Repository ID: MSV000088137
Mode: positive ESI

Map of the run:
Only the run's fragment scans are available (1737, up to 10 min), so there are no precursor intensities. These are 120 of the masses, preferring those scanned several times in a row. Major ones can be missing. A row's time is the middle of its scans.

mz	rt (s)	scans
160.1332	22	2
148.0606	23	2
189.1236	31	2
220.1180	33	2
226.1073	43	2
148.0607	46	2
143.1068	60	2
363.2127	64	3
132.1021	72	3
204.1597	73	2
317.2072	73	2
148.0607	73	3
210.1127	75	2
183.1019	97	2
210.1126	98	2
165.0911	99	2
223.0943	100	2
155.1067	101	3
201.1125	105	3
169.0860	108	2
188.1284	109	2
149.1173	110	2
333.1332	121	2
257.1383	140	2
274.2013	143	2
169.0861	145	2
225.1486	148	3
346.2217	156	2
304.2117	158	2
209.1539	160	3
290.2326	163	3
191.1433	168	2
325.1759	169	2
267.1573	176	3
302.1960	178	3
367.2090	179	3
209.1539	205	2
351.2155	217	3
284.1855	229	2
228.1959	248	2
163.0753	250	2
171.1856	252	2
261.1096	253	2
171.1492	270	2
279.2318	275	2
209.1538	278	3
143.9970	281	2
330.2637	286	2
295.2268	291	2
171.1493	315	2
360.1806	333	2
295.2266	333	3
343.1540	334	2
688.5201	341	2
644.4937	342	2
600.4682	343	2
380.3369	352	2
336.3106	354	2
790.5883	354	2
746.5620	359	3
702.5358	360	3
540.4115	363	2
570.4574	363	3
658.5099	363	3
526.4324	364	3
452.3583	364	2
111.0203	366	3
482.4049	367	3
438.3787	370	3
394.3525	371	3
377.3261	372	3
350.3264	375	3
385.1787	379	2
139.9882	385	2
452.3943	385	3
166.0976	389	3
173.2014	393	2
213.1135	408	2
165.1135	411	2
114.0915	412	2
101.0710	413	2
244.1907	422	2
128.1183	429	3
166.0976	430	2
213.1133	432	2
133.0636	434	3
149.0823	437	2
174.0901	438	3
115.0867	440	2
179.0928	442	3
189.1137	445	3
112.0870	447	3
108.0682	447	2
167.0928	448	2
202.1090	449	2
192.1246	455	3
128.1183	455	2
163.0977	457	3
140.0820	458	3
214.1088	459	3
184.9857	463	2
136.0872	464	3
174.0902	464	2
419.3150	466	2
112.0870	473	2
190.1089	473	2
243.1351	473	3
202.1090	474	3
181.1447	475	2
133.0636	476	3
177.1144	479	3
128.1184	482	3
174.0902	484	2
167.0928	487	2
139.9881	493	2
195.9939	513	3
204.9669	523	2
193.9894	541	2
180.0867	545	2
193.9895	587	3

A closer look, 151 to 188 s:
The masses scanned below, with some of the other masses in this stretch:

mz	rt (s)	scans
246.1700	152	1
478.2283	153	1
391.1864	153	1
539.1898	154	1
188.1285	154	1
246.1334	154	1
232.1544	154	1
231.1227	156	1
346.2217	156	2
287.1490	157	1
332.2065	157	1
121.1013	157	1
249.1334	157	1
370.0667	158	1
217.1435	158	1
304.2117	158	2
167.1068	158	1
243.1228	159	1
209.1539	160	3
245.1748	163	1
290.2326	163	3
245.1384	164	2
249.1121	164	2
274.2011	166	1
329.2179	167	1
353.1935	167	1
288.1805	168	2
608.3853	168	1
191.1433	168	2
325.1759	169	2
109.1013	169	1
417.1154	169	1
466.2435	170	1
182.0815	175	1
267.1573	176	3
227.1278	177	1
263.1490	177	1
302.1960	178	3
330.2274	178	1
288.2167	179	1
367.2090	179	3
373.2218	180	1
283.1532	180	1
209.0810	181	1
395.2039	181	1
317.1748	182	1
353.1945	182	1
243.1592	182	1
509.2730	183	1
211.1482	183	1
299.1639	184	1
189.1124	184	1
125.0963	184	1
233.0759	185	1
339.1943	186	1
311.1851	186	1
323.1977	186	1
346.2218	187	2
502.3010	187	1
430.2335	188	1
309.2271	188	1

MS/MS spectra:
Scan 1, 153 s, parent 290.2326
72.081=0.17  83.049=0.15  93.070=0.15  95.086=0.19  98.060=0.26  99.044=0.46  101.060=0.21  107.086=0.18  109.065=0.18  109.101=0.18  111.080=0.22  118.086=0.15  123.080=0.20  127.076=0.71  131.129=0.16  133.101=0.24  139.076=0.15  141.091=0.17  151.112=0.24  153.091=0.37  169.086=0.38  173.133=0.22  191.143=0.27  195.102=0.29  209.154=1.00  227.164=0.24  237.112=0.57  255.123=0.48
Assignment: Best ion formula, uncertain: C15H32NO4+.
Peaks: 83.049 C5H7O+; 93.070 C7H9+; 95.086 C7H11+; 99.044 C5H7O2+; 101.060 C5H9O2+; 107.086 C8H11+; 109.065 C7H9O+; 109.101 C8H13+; 111.080 C7H11O+; 123.080 C8H11O+; 127.076 C7H11O2+; 133.101 C10H13+; 139.076 C8H11O2+; 141.091 C8H13O2+; 151.112 C10H15O+; 153.091 C9H13O2+; 173.133 C13H17+; 191.143 C13H19O+; 209.154 C13H21O2+; 227.164 C13H23O3+

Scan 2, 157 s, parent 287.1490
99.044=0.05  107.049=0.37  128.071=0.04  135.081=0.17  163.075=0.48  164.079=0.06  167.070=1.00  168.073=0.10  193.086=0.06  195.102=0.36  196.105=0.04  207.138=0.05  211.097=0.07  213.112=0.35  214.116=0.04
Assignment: C14H23O6+; most likely C14H22O6 as [M+H]+. No structure assigned.
Peaks: 99.044 C5H7O2+; 107.049 C7H7O+; 135.081 C9H11O+; 167.070 C9H11O3+; 193.086 C11H13O3+; 195.102 C11H15O3+ (loss of C3H8O3); 207.138 C13H19O2+ (loss of CH4O4); 211.097 C11H15O4+ (loss of C3H8O2); 213.112 C11H17O4+ (loss of C3H6O2)
Possible structures for C14H22O6 [M+H]+ (probability): 0.14 COc1cc(CCCO)cc(OC)c1OC(CO)CO; 0.86 other

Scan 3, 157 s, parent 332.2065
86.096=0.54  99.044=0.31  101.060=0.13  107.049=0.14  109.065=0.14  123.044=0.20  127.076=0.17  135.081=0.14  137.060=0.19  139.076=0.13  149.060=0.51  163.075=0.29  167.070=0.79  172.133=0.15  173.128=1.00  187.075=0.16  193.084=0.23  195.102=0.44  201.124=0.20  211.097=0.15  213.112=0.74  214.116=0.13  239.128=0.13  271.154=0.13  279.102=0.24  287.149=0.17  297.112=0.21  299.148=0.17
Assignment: Best ion formula, uncertain: C16H30NO6+. Another ion of the same compound would help confirm this.
Peaks: 86.096 C5H12N+; 99.044 C5H7O2+; 101.060 C5H9O2+; 107.049 C7H7O+; 109.065 C7H9O+; 123.044 C7H7O2+; 127.076 C7H11O2+; 135.081 C9H11O+; 137.060 C8H9O2+; 139.076 C8H11O2+; 149.060 C9H9O2+; 163.075 C10H11O2+; 167.070 C9H11O3+; 172.133 C9H18NO2+; 213.112 C11H17O4+; 239.128 C13H19O4+; 271.154 C14H23O5+ (loss of C2H7NO); 287.149 C14H23O6+ (loss of C2H7N)

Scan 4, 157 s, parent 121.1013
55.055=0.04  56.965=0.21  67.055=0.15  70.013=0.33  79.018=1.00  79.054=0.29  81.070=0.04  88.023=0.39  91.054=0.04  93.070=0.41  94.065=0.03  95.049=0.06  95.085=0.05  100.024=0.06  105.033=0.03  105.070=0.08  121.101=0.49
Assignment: Composition C9H13+; not identified further. A better scan would help confirm this. Some main peaks are unassigned, so the spectrum may be mixed.

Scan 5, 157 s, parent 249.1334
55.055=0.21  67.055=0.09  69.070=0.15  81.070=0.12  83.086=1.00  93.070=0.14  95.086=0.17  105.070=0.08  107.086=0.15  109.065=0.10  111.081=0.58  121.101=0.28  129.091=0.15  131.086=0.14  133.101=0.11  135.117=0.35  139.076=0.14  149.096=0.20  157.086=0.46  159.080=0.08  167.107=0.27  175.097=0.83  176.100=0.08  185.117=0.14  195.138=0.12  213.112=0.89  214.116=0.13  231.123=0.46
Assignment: A weak lead: MG 8:1;O2, C11H20O6, [M+H]+.
Peaks: 55.055 C4H7+; 67.055 C5H7+; 69.070 C5H9+; 81.070 C6H9+; 83.086 C6H11+; 93.070 C7H9+; 95.086 C7H11+; 105.070 C8H9+; 107.086 C8H11+; 109.065 C7H9O+; 111.081 C7H11O+; 121.101 C9H13+; 129.091 C7H13O2+; 131.086 C10H11+; 133.101 C10H13+; 135.117 C10H15+; 139.076 C8H11O2+; 149.096 C10H13O+; 157.086 C8H13O3+ (loss of C3H8O3); 159.080 C11H11O+; 167.107 C10H15O2+; 175.097 C8H15O4+ (loss of C3H6O2); 185.117 C10H17O3+ (loss of CH2O2 + H2O); 213.112 C11H17O4+ (loss of 2 H2O); 231.123 C11H19O5+ (loss of H2O)

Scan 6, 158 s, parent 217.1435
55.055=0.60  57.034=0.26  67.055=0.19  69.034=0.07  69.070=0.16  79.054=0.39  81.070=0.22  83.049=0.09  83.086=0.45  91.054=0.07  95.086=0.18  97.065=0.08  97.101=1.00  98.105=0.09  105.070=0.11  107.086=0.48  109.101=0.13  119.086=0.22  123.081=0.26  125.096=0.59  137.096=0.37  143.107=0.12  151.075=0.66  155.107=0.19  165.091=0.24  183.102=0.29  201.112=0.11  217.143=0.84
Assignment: A weak lead: MG 8:1, C11H20O4, [M+H]+.
Peaks: 55.055 C4H7+; 57.034 C3H5O+; 67.055 C5H7+; 69.034 C4H5O+; 69.070 C5H9+; 79.054 C6H7+; 81.070 C6H9+; 83.049 C5H7O+; 83.086 C6H11+; 91.054 C7H7+; 95.086 C7H11+; 97.065 C6H9O+; 97.101 C7H13+; 105.070 C8H9+; 107.086 C8H11+; 109.101 C8H13+; 119.086 C9H11+; 123.081 C8H11O+; 125.096 C8H13O+ (loss of C3H8O3); 137.096 C9H13O+; 143.107 C8H15O2+ (loss of C3H6O2); 151.075 C9H11O2+; 155.107 C9H15O2+ (loss of C2H6O2); 165.091 C10H13O2+; 183.102 C10H15O3+; 201.112 C10H17O4+ (loss of CH4); 217.143 precursor

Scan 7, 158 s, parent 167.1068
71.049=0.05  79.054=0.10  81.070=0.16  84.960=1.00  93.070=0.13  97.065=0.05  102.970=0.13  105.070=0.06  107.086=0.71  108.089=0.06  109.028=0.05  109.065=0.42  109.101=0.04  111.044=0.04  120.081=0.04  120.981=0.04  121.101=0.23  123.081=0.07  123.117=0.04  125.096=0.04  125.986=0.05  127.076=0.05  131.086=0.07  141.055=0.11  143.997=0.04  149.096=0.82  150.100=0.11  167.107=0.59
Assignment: Composition C10H15O2+; not identified further.
Peaks: 71.049 C4H7O+ (loss of C6H8O); 79.054 C6H7+ (loss of C4H8O2); 81.070 C6H9+ (loss of C4H6O2); 93.070 C7H9+ (loss of C3H6O2); 97.065 C6H9O+ (loss of C4H6O); 105.070 C8H9+ (loss of C2H6O2); 107.086 C8H11+ (loss of C2H4O2); 109.028 C6H5O2+ (loss of C4H10); 109.065 C7H9O+ (loss of C3H6O); 121.101 C9H13+ (loss of CH2O2); 123.081 C8H11O+ (loss of C2H4O); 125.096 C8H13O+ (loss of C2H2O); 127.076 C7H11O2+ (loss of C3H4); 131.086 C10H11+ (loss of 2 H2O); 149.096 C10H13O+ (loss of H2O); 167.107 precursor

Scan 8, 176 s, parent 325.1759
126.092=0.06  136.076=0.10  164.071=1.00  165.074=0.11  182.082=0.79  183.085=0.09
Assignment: Best ion formula, uncertain: C16H25N2O5+. Another ion of the same compound would help confirm this.
Peaks: 126.092 C7H12NO+; 136.076 C8H10NO+; 164.071 C9H10NO2+; 182.082 C9H12NO3+

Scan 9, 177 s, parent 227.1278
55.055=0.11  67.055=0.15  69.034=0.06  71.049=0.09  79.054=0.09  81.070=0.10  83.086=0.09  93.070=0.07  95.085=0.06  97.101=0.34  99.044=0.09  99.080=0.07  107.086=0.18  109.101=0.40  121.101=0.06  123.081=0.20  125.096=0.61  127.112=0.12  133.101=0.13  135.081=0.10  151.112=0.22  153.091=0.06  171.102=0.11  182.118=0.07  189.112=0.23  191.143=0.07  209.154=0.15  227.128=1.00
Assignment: C12H19O4+; most likely C12H18O4 as [M+H]+. No structure assigned.
Peaks: 55.055 C4H7+; 67.055 C5H7+; 69.034 C4H5O+; 71.049 C4H7O+; 79.054 C6H7+; 81.070 C6H9+; 83.086 C6H11+; 93.070 C7H9+; 95.085 C7H11+; 97.101 C7H13+; 99.044 C5H7O2+; 99.080 C6H11O+; 107.086 C8H11+; 109.101 C8H13+; 121.101 C9H13+; 123.081 C8H11O+; 125.096 C8H13O+; 127.112 C8H15O+; 133.101 C10H13+ (loss of C2H6O4); 135.081 C9H11O+ (loss of C3H8O3); 151.112 C10H15O+ (loss of C2H4O3); 153.091 C9H13O2+ (loss of C3H6O2); 171.102 C9H15O3+ (loss of C3H4O); 189.112 C9H17O4+ (loss of C3H2); 227.128 precursor

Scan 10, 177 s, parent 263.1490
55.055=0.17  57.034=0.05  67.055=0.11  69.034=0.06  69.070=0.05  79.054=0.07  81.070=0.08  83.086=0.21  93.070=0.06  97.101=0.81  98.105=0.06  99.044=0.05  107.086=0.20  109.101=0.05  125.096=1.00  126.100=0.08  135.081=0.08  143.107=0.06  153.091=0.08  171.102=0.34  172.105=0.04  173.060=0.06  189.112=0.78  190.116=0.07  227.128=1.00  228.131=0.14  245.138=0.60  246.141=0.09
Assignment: Tentative: MG 9:1;O2 (C12H22O6, [M+H]+). Class: monoacylglycerol.
Peaks: 55.055 C4H7+; 57.034 C3H5O+; 67.055 C5H7+; 69.034 C4H5O+; 69.070 C5H9+; 79.054 C6H7+; 81.070 C6H9+; 83.086 C6H11+; 93.070 C7H9+; 97.101 C7H13+; 107.086 C8H11+; 109.101 C8H13+; 125.096 C8H13O+; 135.081 C9H11O+; 143.107 C8H15O2+; 153.091 C9H13O2+; 171.102 C9H15O3+ (loss of C3H8O3); 189.112 C9H17O4+ (loss of C3H6O2); 227.128 C12H19O4+ (loss of 2 H2O); 245.138 C12H21O5+ (loss of H2O)

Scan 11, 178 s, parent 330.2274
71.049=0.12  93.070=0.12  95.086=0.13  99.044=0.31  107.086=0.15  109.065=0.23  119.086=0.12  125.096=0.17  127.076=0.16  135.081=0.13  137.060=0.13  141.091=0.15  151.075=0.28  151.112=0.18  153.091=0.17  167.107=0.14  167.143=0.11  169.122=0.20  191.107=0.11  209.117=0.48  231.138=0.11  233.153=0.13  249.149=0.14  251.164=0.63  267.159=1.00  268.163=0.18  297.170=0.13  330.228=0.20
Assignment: C17H32NO5+; most likely C17H28O5 as [M+NH4]+. No structure assigned.
Peaks: 71.049 C4H7O+; 93.070 C7H9+; 95.086 C7H11+; 99.044 C5H7O2+; 107.086 C8H11+; 109.065 C7H9O+; 119.086 C9H11+; 125.096 C8H13O+; 127.076 C7H11O2+; 135.081 C9H11O+; 137.060 C8H9O2+; 141.091 C8H13O2+; 151.075 C9H11O2+; 151.112 C10H15O+; 153.091 C9H13O2+; 167.107 C10H15O2+; 167.143 C11H19O+; 169.122 C10H17O2+; 231.138 C15H19O2+; 233.153 C15H21O2+; 249.149 C15H21O3+; 251.164 C15H23O3+; 267.159 C15H23O4+; 330.228 precursor
Possible structures for C17H28O5 [M+NH4]+ (probability): 0.22 Arteether, CCOC1OC2OC3(C)CCC4C(C)CCC(C1C)C24OO3; 0.78 other

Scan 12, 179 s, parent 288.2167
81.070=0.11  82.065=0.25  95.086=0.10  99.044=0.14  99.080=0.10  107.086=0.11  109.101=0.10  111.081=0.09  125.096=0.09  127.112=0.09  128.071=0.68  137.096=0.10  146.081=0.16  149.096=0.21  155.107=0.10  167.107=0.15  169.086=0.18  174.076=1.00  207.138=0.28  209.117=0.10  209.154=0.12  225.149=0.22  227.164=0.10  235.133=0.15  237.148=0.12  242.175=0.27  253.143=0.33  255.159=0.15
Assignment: Best ion formula, uncertain: C15H30NO4+.
Peaks: 81.070 C6H9+; 82.065 C5H8N+; 95.086 C7H11+; 99.044 C5H7O2+; 99.080 C6H11O+; 107.086 C8H11+; 109.101 C8H13+; 111.081 C7H11O+; 125.096 C8H13O+; 127.112 C8H15O+; 128.071 C6H10NO2+; 137.096 C9H13O+; 146.081 C6H12NO3+; 149.096 C10H13O+; 155.107 C9H15O2+; 174.076 C7H12NO4+; 207.138 C13H19O2+; 209.154 C13H21O2+; 225.149 C13H21O3+; 227.164 C13H23O3+ (loss of C2H7NO); 242.175 C13H24NO3+ (loss of C2H6O)

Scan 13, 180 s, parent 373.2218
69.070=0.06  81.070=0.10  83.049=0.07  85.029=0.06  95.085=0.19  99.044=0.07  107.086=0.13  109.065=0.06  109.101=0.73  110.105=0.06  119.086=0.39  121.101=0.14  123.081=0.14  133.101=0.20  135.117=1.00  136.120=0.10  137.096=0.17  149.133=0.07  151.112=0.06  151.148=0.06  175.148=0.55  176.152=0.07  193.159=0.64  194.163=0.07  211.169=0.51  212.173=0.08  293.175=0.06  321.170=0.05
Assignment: C19H33O7+; most likely C19H32O7 as [M+H]+. No structure assigned. Likely class: Fatty Acyls.
Peaks: 69.070 C5H9+; 81.070 C6H9+; 83.049 C5H7O+; 85.029 C4H5O2+; 95.085 C7H11+; 99.044 C5H7O2+; 107.086 C8H11+; 109.065 C7H9O+; 109.101 C8H13+; 119.086 C9H11+; 121.101 C9H13+; 123.081 C8H11O+; 133.101 C10H13+; 135.117 C10H15+; 137.096 C9H13O+; 149.133 C11H17+; 151.112 C10H15O+; 151.148 C11H19+; 175.148 C13H19+; 193.159 C13H21O+; 211.169 C13H23O2+; 293.175 C17H25O4+; 321.170 C18H25O5+
Possible structures for C19H32O7 [M+H]+ (probability): 0.12 CC1=CC(=O)CC(C)(C)C1CCC(C)OC1OC(CO)C(O)C(O)C1O; 0.88 other

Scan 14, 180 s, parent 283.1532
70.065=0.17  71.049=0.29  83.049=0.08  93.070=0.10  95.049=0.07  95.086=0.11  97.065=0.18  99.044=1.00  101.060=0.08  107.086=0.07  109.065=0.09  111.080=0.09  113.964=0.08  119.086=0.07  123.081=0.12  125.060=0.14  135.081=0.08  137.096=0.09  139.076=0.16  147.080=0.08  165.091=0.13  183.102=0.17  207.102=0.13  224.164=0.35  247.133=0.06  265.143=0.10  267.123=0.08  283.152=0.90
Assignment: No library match. No confident formula. By mass alone: 137.096 C9H13O+, 135.081 C9H11O+, 125.060 C7H9O2+, 123.081 C8H11O+, 119.086 C9H11+, 111.080 C7H11O+, 109.065 C7H9O+, 107.086 C8H11+, 101.060 C5H9O2+, 99.044 C5H7O2+, 97.065 C6H9O+, 95.086 C7H11+, 95.049 C6H7O+, 93.070 C7H9+, 83.049 C5H7O+, 71.049 C4H7O+, 70.065 C4H8N+.

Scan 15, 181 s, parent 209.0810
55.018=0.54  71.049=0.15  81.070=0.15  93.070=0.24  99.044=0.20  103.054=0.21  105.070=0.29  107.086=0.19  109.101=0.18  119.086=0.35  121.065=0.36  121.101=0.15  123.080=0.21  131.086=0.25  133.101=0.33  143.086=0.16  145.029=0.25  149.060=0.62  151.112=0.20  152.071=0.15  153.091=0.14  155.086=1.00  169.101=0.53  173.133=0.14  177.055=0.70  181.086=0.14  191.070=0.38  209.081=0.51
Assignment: Composition C11H13O4+; not identified further.
Peaks: 55.018 C3H3O+; 71.049 C4H7O+; 81.070 C6H9+; 93.070 C7H9+; 99.044 C5H7O2+; 103.054 C8H7+; 105.070 C8H9+; 107.086 C8H11+; 109.101 C8H13+ (loss of C3O4); 119.086 C9H11+ (loss of C2H2O4); 121.065 C8H9O+ (loss of C3H4O3); 121.101 C9H13+ (loss of C2O4); 123.080 C8H11O+ (loss of C3H2O3); 131.086 C10H11+ (loss of CH2O4); 145.029 C9H5O2+; 149.060 C9H9O2+ (loss of C2H4O2); 153.091 C9H13O2+ (loss of C2O2); 177.055 C10H9O3+ (loss of CH4O); 181.086 C10H13O3+ (loss of CO); 191.070 C11H11O3+ (loss of H2O); 209.081 precursor

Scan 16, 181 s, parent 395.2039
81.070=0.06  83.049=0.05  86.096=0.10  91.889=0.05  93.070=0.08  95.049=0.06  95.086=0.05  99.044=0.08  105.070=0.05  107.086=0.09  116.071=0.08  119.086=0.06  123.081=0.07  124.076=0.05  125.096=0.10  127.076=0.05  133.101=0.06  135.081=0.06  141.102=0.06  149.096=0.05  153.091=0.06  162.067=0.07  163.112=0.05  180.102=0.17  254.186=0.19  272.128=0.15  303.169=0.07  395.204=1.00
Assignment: Appears at about the same time as scan 13, and together they fit one molecule, C19H32O7, as [M+H]+ there and [M+Na]+ here. Going by this scan only: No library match. Ranked ion formulas (unconfirmed): C17H27N6O5+, score 0.29. By mass alone: 163.112 C11H15O+, 141.102 C7H13N2O+, 135.081 C9H11O+, 133.101 C10H13+, 127.076 C7H11O2+, 125.096 C8H13O+, 124.076 C7H10NO+, 123.081 C8H11O+, 119.086 C9H11+, 116.071 C5H10NO2+, 107.086 C8H11+, 105.070 C8H9+, 99.044 C5H7O2+, 95.086 C7H11+, 95.049 C6H7O+, 93.070 C7H9+, 86.096 C5H12N+, 83.049 C5H7O+, 81.070 C6H9+.

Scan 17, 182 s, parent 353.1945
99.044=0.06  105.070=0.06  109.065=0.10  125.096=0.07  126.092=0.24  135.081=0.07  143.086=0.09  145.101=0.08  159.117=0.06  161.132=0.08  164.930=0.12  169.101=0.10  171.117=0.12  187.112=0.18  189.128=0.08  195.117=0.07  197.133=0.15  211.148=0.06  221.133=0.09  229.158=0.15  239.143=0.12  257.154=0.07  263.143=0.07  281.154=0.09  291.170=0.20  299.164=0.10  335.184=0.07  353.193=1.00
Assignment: Likely calcium adduct ion: CaC13H33N2O6+.

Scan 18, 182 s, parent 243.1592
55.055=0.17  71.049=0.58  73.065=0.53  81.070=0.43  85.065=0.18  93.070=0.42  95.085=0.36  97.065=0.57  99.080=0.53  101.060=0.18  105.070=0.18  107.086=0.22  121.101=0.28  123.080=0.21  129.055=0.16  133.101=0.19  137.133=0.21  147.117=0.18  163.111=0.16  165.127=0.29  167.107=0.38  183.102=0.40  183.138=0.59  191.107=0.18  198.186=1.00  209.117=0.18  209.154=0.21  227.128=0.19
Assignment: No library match. No confident formula. Losses from the precursor: C2H4O2 to 183.138. By mass alone: 165.127 C11H17O+, 137.133 C10H17+, 129.055 C6H9O3+, 123.080 C8H11O+, 121.101 C9H13+, 107.086 C8H11+, 101.060 C5H9O2+, 99.080 C6H11O+, 97.065 C6H9O+, 95.085 C7H11+, 93.070 C7H9+, 85.065 C5H9O+, 81.070 C6H9+, 73.065 C4H9O+, 71.049 C4H7O+, 55.055 C4H7+.

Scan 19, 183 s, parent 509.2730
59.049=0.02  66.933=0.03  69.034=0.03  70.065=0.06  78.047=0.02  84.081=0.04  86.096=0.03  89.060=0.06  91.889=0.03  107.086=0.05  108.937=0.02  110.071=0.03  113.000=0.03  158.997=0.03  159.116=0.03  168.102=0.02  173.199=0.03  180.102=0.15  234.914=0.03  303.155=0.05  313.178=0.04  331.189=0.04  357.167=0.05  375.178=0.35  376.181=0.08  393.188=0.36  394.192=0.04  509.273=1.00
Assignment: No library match. No confident formula. By mass alone: 159.116 C12H15+, 110.071 C5H8N3+, 107.086 C8H11+, 89.060 C4H9O2+, 86.096 C5H12N+, 84.081 C5H10N+, 70.065 C4H8N+, 69.034 C4H5O+, 59.049 C3H7O+.

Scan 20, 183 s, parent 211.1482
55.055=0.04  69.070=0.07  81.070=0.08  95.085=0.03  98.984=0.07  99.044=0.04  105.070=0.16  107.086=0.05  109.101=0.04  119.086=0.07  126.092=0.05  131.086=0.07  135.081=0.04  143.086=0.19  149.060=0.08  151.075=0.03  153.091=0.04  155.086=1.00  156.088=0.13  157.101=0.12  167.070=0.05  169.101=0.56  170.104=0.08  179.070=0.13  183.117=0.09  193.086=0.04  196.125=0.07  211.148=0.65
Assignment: Best ion formula, uncertain: C16H19+.
Peaks: 69.070 C5H9+; 81.070 C6H9+; 105.070 C8H9+; 107.086 C8H11+; 119.086 C9H11+ (loss of C7H8); 131.086 C10H11+ (loss of C6H8); 143.086 C11H11+ (loss of C5H8); 155.086 C12H11+ (loss of C4H8); 157.101 C12H13+ (loss of C4H6); 169.101 C13H13+ (loss of C3H6); 183.117 C14H15+ (loss of C2H4); 211.148 precursor

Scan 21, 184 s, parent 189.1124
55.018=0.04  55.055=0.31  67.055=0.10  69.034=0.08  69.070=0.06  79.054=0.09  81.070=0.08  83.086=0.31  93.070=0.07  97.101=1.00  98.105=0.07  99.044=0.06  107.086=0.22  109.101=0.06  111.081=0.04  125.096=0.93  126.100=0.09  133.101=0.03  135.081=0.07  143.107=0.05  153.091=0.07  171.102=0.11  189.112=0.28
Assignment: [M+H]+ of Azelaic acid (C9H16O4); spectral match. O=C(O)CCCCCCCC(=O)O Shorthand FA 9:1;O2.
Peaks: 55.018 C3H3O+; 55.055 C4H7+; 67.055 C5H7+; 69.034 C4H5O+; 69.070 C5H9+; 79.054 C6H7+; 81.070 C6H9+; 83.086 C6H11+; 93.070 C7H9+; 97.101 C7H13+ (loss of C2H4O4); 107.086 C8H11+; 109.101 C8H13+ (loss of CH4O4); 111.081 C7H11O+ (loss of C2H6O3); 125.096 C8H13O+ (loss of CH2O2 + H2O); 135.081 C9H11O+ (loss of 3 H2O); 143.107 C8H15O2+ (loss of CH2O2); 153.091 C9H13O2+ (loss of 2 H2O); 171.102 C9H15O3+ (loss of H2O); 189.112 precursor

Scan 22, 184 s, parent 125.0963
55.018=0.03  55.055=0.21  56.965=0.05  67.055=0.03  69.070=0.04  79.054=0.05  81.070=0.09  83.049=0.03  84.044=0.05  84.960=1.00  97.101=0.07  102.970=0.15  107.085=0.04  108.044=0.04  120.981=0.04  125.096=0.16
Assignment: C8H13O+; most likely C8H12O as [M+H]+. No structure assigned. Some main peaks are unassigned, so the spectrum may be mixed.

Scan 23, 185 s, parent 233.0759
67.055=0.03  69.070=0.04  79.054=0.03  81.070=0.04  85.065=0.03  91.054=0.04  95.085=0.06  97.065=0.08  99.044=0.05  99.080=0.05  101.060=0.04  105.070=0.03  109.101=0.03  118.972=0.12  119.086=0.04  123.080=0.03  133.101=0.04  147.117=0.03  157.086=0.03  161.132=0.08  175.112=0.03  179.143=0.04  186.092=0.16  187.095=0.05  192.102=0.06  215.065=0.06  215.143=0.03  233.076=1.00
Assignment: Comes out with scan 21, and together they fit one molecule, C9H16O4, as [M+H]+ there and [M+2Na-H]+ here. Without that clue: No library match. No confident formula. Losses from the precursor: H2O to 215.065. By mass alone: 133.101 C10H13+, 119.086 C9H11+, 105.070 C8H9+, 101.060 C5H9O2+, 99.044 C5H7O2+, 91.054 C7H7+, 81.070 C6H9+, 79.054 C6H7+, 67.055 C5H7+.

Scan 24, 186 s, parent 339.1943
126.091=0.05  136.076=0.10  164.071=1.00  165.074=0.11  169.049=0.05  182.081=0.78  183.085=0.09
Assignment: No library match. No confident formula. By mass alone: 136.076 C8H10NO+, 126.091 C7H12NO+.

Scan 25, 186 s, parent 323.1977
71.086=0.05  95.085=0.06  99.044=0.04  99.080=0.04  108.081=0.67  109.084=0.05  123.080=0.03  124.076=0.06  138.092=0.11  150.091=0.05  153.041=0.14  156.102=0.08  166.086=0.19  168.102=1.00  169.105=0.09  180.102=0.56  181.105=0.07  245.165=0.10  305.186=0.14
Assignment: Best ion formula, uncertain: C17H27N2O4+.
Peaks: 71.086 C5H11+; 95.085 C7H11+; 108.081 C7H10N+; 124.076 C7H10NO+; 138.092 C8H12NO+; 150.091 C9H12NO+; 156.102 C8H14NO2+; 166.086 C9H12NO2+; 168.102 C9H14NO2+; 180.102 C10H14NO2+; 245.165 C15H21N2O+ (loss of C2H6O3); 305.186 C17H25N2O3+ (loss of H2O)

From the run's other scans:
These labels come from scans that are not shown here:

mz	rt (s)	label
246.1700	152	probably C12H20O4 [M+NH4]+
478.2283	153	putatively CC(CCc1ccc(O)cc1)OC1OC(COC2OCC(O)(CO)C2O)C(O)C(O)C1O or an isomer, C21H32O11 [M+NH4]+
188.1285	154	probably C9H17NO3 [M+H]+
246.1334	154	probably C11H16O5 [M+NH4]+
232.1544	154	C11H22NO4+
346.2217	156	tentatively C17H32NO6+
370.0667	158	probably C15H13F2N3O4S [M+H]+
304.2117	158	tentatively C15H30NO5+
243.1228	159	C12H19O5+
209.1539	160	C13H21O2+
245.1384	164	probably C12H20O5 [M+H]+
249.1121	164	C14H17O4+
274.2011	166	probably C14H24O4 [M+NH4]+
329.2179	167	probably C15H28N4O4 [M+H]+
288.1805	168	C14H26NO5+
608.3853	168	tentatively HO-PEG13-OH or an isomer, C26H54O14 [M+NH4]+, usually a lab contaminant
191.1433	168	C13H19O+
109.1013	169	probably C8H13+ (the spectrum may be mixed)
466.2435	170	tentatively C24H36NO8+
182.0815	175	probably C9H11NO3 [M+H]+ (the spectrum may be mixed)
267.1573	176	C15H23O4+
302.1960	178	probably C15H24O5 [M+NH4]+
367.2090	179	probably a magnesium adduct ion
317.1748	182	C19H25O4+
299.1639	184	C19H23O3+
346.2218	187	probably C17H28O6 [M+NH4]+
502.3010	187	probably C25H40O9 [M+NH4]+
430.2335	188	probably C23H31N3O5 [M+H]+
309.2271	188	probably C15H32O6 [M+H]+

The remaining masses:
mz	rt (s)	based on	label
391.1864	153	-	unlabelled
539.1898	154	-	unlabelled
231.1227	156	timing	probably [M+H-H2O]+ of the molecule that gives 249.1334 (tentatively MG 8:1;O2)
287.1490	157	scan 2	probably C14H22O6 [M+H]+
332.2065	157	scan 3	tentatively C16H30NO6+
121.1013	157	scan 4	probably C9H13+ (the spectrum may be mixed)
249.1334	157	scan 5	tentatively MG 8:1;O2, C11H20O6 [M+H]+
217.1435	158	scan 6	tentatively MG 8:1, C11H20O4 [M+H]+
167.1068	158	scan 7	C10H15O2+
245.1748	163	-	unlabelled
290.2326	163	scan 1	tentatively C15H32NO4+
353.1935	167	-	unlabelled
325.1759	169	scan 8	tentatively C16H25N2O5+
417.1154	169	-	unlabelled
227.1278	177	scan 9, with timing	probably [M+H-2H2O]+ of the molecule that gives 263.1490 (tentatively MG 9:1;O2 or an isomer)
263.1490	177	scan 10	tentatively MG 9:1;O2 or an isomer, C12H22O6 [M+H]+
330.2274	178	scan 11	probably C17H28O5 [M+NH4]+
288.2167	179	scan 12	tentatively C15H30NO4+
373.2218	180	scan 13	probably C19H32O7 [M+H]+
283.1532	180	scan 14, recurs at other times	unlabelled (perhaps background, or a peak's tail)
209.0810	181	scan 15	C11H13O4+
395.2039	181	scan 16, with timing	probably [M+Na]+ of the molecule that gives 373.2218 (C19H32O7)
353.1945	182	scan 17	probably a calcium adduct ion
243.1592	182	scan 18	unlabelled
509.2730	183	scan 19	unlabelled
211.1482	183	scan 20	tentatively C16H19+
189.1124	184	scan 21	putatively Azelaic acid, C9H16O4 [M+H]+
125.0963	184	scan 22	probably C8H12O [M+H]+ (the spectrum may be mixed)
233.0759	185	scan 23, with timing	probably [M+2Na-H]+ of the molecule that gives 189.1124 (putatively Azelaic acid)
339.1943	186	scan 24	unlabelled
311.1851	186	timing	probably [M+H-H2O]+ of the molecule that gives 346.2218 (C17H28O6)
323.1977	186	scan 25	tentatively C17H27N2O4+

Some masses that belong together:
- At 157 s, 2 masses probably come from one molecule, tentatively MG 8:1;O2 (C11H20O6): 249.1334 [M+H]+ and 231.1227 [M+H-H2O]+.
- At 177 s, 2 masses probably come from one molecule, tentatively MG 9:1;O2 or an isomer (C12H22O6): 263.1490 [M+H]+ and 227.1278 [M+H-2H2O]+.
- At 180 s, 2 masses probably come from one molecule, C19H32O7: 373.2218 [M+H]+ and 395.2039 [M+Na]+.
- At 184 s, 2 masses probably come from one molecule, putatively Azelaic acid (C9H16O4): 189.1124 [M+H]+ and 233.0759 [M+2Na-H]+.
- At 187 s, 2 masses probably come from one molecule, C17H28O6: 346.2218 [M+NH4]+ and 311.1851 [M+H-H2O]+.